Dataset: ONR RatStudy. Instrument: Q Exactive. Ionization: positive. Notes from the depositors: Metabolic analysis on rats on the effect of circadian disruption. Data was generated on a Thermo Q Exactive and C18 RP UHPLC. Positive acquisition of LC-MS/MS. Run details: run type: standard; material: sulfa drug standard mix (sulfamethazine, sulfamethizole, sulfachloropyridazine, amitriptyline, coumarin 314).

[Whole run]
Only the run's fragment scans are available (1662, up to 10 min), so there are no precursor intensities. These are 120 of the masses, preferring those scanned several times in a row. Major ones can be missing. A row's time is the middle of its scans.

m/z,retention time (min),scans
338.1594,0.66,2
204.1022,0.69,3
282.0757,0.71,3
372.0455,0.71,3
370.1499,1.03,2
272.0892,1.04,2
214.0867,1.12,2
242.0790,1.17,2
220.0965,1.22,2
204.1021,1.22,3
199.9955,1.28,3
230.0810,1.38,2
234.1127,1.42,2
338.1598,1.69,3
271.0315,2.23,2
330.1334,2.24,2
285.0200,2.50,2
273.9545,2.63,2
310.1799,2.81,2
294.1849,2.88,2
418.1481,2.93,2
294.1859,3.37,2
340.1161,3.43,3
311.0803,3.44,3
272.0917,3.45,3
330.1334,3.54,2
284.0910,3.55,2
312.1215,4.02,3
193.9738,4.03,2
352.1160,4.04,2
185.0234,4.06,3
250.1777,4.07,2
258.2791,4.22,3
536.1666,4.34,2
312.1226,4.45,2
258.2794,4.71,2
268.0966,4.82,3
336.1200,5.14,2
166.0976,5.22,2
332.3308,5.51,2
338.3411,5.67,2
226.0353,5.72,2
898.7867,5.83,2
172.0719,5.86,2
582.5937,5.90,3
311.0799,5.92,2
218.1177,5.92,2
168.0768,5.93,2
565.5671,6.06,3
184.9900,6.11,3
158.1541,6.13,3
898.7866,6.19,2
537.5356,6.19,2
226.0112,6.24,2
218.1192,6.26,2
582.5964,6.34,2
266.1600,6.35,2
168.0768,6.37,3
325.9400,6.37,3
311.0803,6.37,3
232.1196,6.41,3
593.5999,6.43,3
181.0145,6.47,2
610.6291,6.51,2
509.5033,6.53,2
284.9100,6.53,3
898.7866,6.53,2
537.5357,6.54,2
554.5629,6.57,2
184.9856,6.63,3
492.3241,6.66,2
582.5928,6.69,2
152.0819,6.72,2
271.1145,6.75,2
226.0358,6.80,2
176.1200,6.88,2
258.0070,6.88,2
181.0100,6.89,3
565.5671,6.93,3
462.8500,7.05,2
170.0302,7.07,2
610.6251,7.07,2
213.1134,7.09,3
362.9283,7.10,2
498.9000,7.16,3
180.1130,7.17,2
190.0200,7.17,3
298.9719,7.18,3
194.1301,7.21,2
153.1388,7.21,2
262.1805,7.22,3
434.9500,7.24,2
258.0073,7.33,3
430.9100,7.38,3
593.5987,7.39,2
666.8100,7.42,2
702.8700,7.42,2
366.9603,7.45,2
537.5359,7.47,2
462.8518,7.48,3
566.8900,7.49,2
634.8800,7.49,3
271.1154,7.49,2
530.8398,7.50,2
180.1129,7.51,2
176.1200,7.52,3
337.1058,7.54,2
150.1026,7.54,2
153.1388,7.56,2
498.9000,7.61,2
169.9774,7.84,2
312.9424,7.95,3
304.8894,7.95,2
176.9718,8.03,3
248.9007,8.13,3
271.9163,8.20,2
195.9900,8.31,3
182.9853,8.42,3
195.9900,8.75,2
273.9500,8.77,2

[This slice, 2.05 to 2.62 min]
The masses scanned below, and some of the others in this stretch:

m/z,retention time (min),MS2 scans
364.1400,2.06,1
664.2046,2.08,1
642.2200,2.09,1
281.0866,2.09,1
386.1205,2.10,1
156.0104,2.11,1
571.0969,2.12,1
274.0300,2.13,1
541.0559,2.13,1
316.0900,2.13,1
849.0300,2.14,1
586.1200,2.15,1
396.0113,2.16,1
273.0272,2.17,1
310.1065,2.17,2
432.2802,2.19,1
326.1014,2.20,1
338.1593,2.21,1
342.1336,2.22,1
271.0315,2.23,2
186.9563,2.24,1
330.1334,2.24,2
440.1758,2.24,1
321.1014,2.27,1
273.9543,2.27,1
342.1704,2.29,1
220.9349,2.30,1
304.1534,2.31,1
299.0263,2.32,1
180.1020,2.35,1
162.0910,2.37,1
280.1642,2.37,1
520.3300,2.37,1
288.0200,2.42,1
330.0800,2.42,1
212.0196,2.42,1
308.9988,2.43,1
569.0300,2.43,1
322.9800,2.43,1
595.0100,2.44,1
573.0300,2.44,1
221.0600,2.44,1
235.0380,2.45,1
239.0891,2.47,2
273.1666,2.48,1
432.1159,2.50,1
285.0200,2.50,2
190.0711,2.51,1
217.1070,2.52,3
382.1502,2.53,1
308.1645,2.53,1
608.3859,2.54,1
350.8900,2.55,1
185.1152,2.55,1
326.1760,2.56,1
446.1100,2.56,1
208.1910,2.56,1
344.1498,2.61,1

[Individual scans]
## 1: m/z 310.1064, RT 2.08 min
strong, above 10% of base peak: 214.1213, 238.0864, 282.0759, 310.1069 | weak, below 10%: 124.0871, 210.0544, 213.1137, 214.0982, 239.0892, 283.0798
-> Best ion formula, uncertain: C18H16NO4+. A better scan would help confirm this.
Peak assignments:
210.0544 C13H8NO2+
238.0864 C15H12NO2+ loss of C3H4O2
282.0759 C16H12NO4+ loss of C2H4
310.1069 precursor

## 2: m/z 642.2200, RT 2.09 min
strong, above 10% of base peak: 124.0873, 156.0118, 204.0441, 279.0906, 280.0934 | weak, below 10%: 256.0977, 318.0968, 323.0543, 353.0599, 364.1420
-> Candidate ion formulas, none certain: C33H40NO8S2+, score 0.18.

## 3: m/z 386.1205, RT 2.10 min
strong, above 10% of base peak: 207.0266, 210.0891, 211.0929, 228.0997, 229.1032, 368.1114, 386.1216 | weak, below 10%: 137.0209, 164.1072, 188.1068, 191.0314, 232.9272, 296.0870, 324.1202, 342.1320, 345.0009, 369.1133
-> C18H21NNaO7+; most likely C18H21NO7 as [M+Na]+. No structure assigned.
Peak assignments:
137.0209 C5H6NaO3+
164.1072 C10H14NO+
191.0314 C8H8NaO4+
207.0266 C8H8NaO5+
210.0891 C12H13NNaO+
228.0997 C12H15NNaO2+
324.1202 C17H19NNaO4+ loss of CH2O3
342.1320 C17H21NNaO5+ loss of CO2
368.1114 C18H19NNaO6+ loss of H2O
386.1216 precursor

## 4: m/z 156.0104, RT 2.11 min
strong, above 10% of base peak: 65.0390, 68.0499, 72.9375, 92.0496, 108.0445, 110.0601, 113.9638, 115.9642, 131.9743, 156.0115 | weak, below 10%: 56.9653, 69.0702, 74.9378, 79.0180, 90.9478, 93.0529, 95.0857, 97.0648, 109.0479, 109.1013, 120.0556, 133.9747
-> C6H6NO2S+; most likely C6H5NO2S as [M+H]+. No structure assigned.
Peak assignments:
65.0390 C5H5+ loss of CHNO2S
68.0499 C4H6N+ loss of C2O2S
92.0496 C6H6N+ loss of O2S
108.0445 C6H6NO+ loss of OS
113.9638 C3NO2S+ loss of C3H6
156.0115 precursor

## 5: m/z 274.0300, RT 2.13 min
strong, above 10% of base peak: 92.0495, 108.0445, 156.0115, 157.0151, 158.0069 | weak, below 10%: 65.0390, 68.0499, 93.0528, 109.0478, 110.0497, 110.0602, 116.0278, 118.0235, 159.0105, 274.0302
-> By mass alone: 68.0499 C4H6N+. Candidate ion formulas, none certain: C12H8N3O3S+, score 0.22.

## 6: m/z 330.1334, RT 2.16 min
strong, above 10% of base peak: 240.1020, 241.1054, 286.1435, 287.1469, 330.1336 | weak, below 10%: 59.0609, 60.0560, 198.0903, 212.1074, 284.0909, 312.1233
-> C18H20NO5+; most likely C18H19NO5 as [M+H]+. No structure assigned.
Peak assignments:
212.1074 C14H14NO+
240.1020 C15H14NO2+ loss of C3H6O3
286.1435 C17H20NO3+ loss of CO2
330.1336 precursor

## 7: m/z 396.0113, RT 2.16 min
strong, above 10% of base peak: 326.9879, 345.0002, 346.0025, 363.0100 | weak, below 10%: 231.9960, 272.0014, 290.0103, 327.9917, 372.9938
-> Candidate ion formulas, none certain: C18H10N3O4S2+, score 0.09.

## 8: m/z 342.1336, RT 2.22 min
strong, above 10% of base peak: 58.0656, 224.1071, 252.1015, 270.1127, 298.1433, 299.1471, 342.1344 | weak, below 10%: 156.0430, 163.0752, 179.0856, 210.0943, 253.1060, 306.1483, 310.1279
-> C17H21NNaO5+; most likely C17H21NO5 as [M+Na]+. No structure assigned. This ion alone may not settle the call.
Peak assignments:
58.0656 C3H8N+
179.0856 C14H11+
298.1433 C16H21NNaO3+ loss of CO2
342.1344 precursor

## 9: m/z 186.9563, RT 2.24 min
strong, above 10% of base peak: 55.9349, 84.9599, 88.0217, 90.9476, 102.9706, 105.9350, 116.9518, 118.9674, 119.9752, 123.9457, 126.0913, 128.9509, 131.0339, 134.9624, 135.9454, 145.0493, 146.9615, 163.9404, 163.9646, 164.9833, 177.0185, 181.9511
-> Likely inorganic or metal-containing ion.

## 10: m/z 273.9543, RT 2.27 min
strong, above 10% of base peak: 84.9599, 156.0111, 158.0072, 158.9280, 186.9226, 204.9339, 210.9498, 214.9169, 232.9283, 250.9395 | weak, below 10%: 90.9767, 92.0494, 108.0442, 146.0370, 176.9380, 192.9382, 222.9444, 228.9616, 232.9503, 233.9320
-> Likely inorganic or metal-containing ion.

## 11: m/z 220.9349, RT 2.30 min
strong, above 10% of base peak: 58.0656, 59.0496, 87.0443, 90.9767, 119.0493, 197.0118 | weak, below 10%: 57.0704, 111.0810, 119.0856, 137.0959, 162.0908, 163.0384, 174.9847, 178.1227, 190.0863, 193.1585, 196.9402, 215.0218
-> Likely inorganic or metal-containing ion. A better scan would help confirm this.

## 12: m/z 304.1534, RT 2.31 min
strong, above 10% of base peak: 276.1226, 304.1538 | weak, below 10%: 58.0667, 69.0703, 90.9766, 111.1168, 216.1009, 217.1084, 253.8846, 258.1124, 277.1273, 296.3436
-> C17H22NO4+; most likely C17H21NO4 as [M+H]+. No structure assigned.
Peak assignments:
58.0667 C3H8N+
69.0703 C5H9+
111.1168 C8H15+
216.1009 C13H14NO2+ loss of C4H8O2
258.1124 C15H16NO3+ loss of C2H6O
276.1226 C15H18NO4+ loss of C2H4
304.1538 precursor

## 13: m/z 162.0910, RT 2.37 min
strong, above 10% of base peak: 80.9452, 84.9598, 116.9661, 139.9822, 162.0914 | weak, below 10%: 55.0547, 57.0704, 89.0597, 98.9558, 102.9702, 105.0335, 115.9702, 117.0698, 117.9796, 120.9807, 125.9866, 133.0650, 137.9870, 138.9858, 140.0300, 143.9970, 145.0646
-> Ion formula C10H12NO+; adduct and structure open. Much of the strong signal is not assigned to this ion.

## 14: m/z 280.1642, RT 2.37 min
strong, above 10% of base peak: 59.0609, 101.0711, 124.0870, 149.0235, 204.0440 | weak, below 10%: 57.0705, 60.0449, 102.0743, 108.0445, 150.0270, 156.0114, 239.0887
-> By mass alone: 101.0711 C4H9N2O+, 60.0449 C2H6NO+, 59.0609 C2H7N2+.

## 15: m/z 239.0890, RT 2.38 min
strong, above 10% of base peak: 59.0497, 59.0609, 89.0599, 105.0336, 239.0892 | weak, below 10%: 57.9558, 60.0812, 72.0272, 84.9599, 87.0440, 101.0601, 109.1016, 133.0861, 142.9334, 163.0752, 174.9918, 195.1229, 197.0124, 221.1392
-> C10H16NaO5+; most likely C10H16O5 as [M+Na]+. No structure assigned. A better scan would help confirm this.
Peak assignments:
59.0497 C3H7O+
87.0440 C4H7O2+
89.0599 C4H9O2+
101.0601 C5H9O2+
105.0336 C7H5O+
109.1016 C8H13+
133.0861 C6H13O3+
163.0752 C10H11O2+
239.0892 precursor

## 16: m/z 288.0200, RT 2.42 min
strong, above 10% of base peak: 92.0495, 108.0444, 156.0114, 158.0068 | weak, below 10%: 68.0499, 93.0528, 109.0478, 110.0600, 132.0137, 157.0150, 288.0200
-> [M+H]+ of C10H10ClN3O3S; best candidate, uncertain: Cc1onc(NS(=O)(=O)c2ccc(N)cc2)c1Cl.
Peak assignments:
92.0495 C6H6N+
108.0444 C6H6NO+
156.0114 C6H6NO2S+
288.0200 precursor
Possible structures for C10H10ClN3O3S [M+H]+ (probability):
Cc1onc(NS(=O)(=O)c2ccc(N)cc2)c1Cl 0.67
none of these 0.33

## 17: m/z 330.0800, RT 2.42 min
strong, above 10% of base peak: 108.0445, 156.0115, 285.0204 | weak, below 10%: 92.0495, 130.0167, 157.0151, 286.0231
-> Mass differences fit C2H7N to 285.0204. Candidate ion formulas, none certain: C17H16NO4S+, score 0.67. The first would be C17H15NO4S as [M+H]+. Under C17H16NO4S+: peaks explained: 285.0204 C15H9O4S+, 156.0115 C6H6NO2S+, 108.0445 C6H6NO+, 92.0495 C6H6N+.

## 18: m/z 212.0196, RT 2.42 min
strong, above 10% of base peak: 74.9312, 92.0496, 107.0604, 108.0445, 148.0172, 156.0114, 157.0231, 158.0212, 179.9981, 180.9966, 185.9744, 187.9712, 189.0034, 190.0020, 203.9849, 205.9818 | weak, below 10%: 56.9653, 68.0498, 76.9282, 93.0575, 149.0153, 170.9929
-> Probably not a sample metabolite as such: iron adduct ion, FeC8H14NS+.

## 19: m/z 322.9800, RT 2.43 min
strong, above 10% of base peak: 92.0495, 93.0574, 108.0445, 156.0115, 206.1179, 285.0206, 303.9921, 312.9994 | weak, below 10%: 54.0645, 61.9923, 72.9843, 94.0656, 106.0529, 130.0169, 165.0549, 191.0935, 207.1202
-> Best ion formula, uncertain: C7H8ClN6O3S2+. Much of the strong signal is not assigned to this ion.

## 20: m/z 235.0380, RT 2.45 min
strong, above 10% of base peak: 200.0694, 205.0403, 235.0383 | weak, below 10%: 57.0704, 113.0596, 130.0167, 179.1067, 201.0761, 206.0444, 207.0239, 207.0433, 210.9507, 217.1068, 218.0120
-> Best ion formula, uncertain: C10H12KO4+. This ion alone may not settle the call.

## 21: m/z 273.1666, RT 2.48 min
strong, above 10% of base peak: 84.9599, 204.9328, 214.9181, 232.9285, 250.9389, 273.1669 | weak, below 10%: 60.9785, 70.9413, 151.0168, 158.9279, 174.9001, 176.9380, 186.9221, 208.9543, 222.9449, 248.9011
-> Likely inorganic or metal-containing ion.

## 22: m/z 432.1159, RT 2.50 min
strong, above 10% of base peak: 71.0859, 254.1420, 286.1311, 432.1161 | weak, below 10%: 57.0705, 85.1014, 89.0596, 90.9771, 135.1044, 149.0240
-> By mass alone: 89.0596 C4H9O2+, 85.1014 C6H13+, 71.0859 C5H11+, 57.0705 C4H9+.

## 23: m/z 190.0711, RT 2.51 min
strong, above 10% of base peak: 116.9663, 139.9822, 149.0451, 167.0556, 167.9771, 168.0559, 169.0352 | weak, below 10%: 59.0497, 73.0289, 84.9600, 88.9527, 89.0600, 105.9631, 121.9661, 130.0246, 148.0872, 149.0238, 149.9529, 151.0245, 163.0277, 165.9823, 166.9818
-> Likely siloxane background ion.

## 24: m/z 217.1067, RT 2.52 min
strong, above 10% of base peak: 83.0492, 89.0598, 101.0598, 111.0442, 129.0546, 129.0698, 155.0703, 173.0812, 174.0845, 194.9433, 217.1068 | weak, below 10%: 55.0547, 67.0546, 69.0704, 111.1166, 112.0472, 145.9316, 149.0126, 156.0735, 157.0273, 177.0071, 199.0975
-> Ion formula C10H17O5+; adduct and structure open.
Peak assignments:
69.0704 C5H9+
83.0492 C5H7O+
89.0598 C4H9O2+
101.0598 C5H9O2+
111.0442 C6H7O2+
129.0546 C6H9O3+ loss of C4H8O2
155.0703 C8H11O3+ loss of C2H6O2
173.0812 C8H13O4+ loss of C2H4O
199.0975 C10H15O4+ loss of H2O
217.1068 precursor

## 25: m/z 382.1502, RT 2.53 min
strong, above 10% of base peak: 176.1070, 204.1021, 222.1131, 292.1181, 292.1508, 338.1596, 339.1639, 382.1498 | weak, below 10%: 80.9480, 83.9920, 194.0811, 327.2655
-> C18H24NO8+; most likely C18H23NO8 as [M+H]+. No structure assigned.
Peak assignments:
176.1070 C11H14NO+
194.0811 C10H12NO3+
204.1021 C12H14NO2+
222.1131 C12H16NO3+
292.1181 C15H18NO5+ loss of C3H6O3
338.1596 C17H24NO6+ loss of CO2
382.1498 precursor

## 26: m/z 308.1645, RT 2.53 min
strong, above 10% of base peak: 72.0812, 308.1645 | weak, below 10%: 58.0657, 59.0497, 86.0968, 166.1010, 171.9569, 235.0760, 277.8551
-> Best ion formula, uncertain: C20H22NO2+. A better scan would help confirm this.
Peak assignments:
58.0657 C3H8N+
59.0497 C3H7O+
72.0812 C4H10N+
86.0968 C5H12N+
235.0760 C16H11O2+ loss of C4H11N
308.1645 precursor

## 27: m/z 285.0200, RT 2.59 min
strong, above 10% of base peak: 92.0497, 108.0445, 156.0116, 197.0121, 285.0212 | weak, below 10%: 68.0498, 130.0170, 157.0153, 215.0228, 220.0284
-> Level 2: Sulfachloropyridazine | C10H9ClN4O2S | [M+H]+ | Nc1ccc(S(=O)(=O)Nc2ccc(Cl)nn2)cc1 Ambiguous: Sulfaclozine (Nc1ccc(S(=O)(=O)Nc2cncc(Cl)n2)cc1) fits too. Belongs to Benzenoids > Benzene and substituted derivatives.
Peak assignments:
92.0497 C6H6N+
108.0445 C6H6NO+
130.0170 C4H5ClN3+
156.0116 C6H6NO2S+
285.0212 precursor

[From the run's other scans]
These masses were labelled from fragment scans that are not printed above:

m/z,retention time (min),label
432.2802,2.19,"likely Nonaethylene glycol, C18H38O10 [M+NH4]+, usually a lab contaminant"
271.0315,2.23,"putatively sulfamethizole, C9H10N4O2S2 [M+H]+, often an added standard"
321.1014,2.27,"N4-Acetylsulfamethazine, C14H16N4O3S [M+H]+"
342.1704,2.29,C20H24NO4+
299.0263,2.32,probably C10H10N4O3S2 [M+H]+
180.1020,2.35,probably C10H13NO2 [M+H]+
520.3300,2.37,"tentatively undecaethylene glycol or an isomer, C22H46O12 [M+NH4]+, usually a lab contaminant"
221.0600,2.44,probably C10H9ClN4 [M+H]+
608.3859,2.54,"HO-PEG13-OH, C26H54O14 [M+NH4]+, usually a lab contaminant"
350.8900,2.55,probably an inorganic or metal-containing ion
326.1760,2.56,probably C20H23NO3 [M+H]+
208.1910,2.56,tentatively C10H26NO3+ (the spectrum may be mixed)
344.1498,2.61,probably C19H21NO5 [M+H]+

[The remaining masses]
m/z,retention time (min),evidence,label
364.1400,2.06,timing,probably [M+H]+ of the molecule that gives 386.1205 (C18H21NO7)
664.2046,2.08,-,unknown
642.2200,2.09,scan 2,unknown
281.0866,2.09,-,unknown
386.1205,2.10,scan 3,probably C18H21NO7 [M+Na]+
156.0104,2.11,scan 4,probably C6H5NO2S [M+H]+
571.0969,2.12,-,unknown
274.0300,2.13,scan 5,unknown
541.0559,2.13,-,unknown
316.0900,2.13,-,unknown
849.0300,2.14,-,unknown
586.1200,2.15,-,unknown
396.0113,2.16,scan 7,unknown
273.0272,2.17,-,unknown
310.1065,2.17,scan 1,tentatively C18H16NO4+
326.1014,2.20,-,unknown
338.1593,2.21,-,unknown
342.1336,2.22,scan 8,probably C17H21NO5 [M+Na]+
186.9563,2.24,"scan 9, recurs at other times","probably an inorganic or metal-containing ion (perhaps background, or a peak's tail)"
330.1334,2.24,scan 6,probably C18H19NO5 [M+H]+
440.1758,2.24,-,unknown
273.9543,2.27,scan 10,probably an inorganic or metal-containing ion
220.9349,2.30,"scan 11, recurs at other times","probably an inorganic or metal-containing ion (perhaps background, or a peak's tail)"
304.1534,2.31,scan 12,probably C17H21NO4 [M+H]+
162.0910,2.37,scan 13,probably C10H12NO+ (the spectrum may be mixed)
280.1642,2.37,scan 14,unknown
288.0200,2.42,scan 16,"tentatively Cc1onc(NS(=O)(=O)c2ccc(N)cc2)c1Cl, C10H10ClN3O3S [M+H]+, often an added standard"
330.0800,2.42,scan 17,unknown
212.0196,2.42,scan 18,probably an iron adduct ion
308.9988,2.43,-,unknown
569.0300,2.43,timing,"probably [2M+H]+ of the molecule that gives 285.0200 (putatively Sulfachloropyridazine or an isomer), often an added standard"
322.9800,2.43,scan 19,tentatively C7H8ClN6O3S2+ (the spectrum may be mixed)
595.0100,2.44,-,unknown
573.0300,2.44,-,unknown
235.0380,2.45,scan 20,tentatively C10H12KO4+
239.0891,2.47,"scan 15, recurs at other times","probably C10H16O5 [M+Na]+ (perhaps background, or a peak's tail)"
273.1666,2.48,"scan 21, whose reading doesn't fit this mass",unknown
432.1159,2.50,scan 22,unknown
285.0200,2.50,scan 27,"putatively Sulfachloropyridazine or an isomer, C10H9ClN4O2S [M+H]+, often an added standard"
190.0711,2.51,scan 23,probably a siloxane background ion
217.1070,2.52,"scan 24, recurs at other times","C10H17O5+ (perhaps background, or a peak's tail)"
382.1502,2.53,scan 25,probably C18H23NO8 [M+H]+
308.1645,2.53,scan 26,tentatively C20H22NO2+
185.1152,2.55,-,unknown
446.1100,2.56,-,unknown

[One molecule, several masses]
- At 2.10 min, 2 masses probably come from one molecule, C18H21NO7: 386.1205 [M+Na]+ and 364.1400 [M+H]+.
- At 2.50 min, 2 masses probably come from one molecule, putatively Sulfachloropyridazine or an isomer (C10H9ClN4O2S), often an added standard: 285.0200 [M+H]+ and 569.0300 [2M+H]+.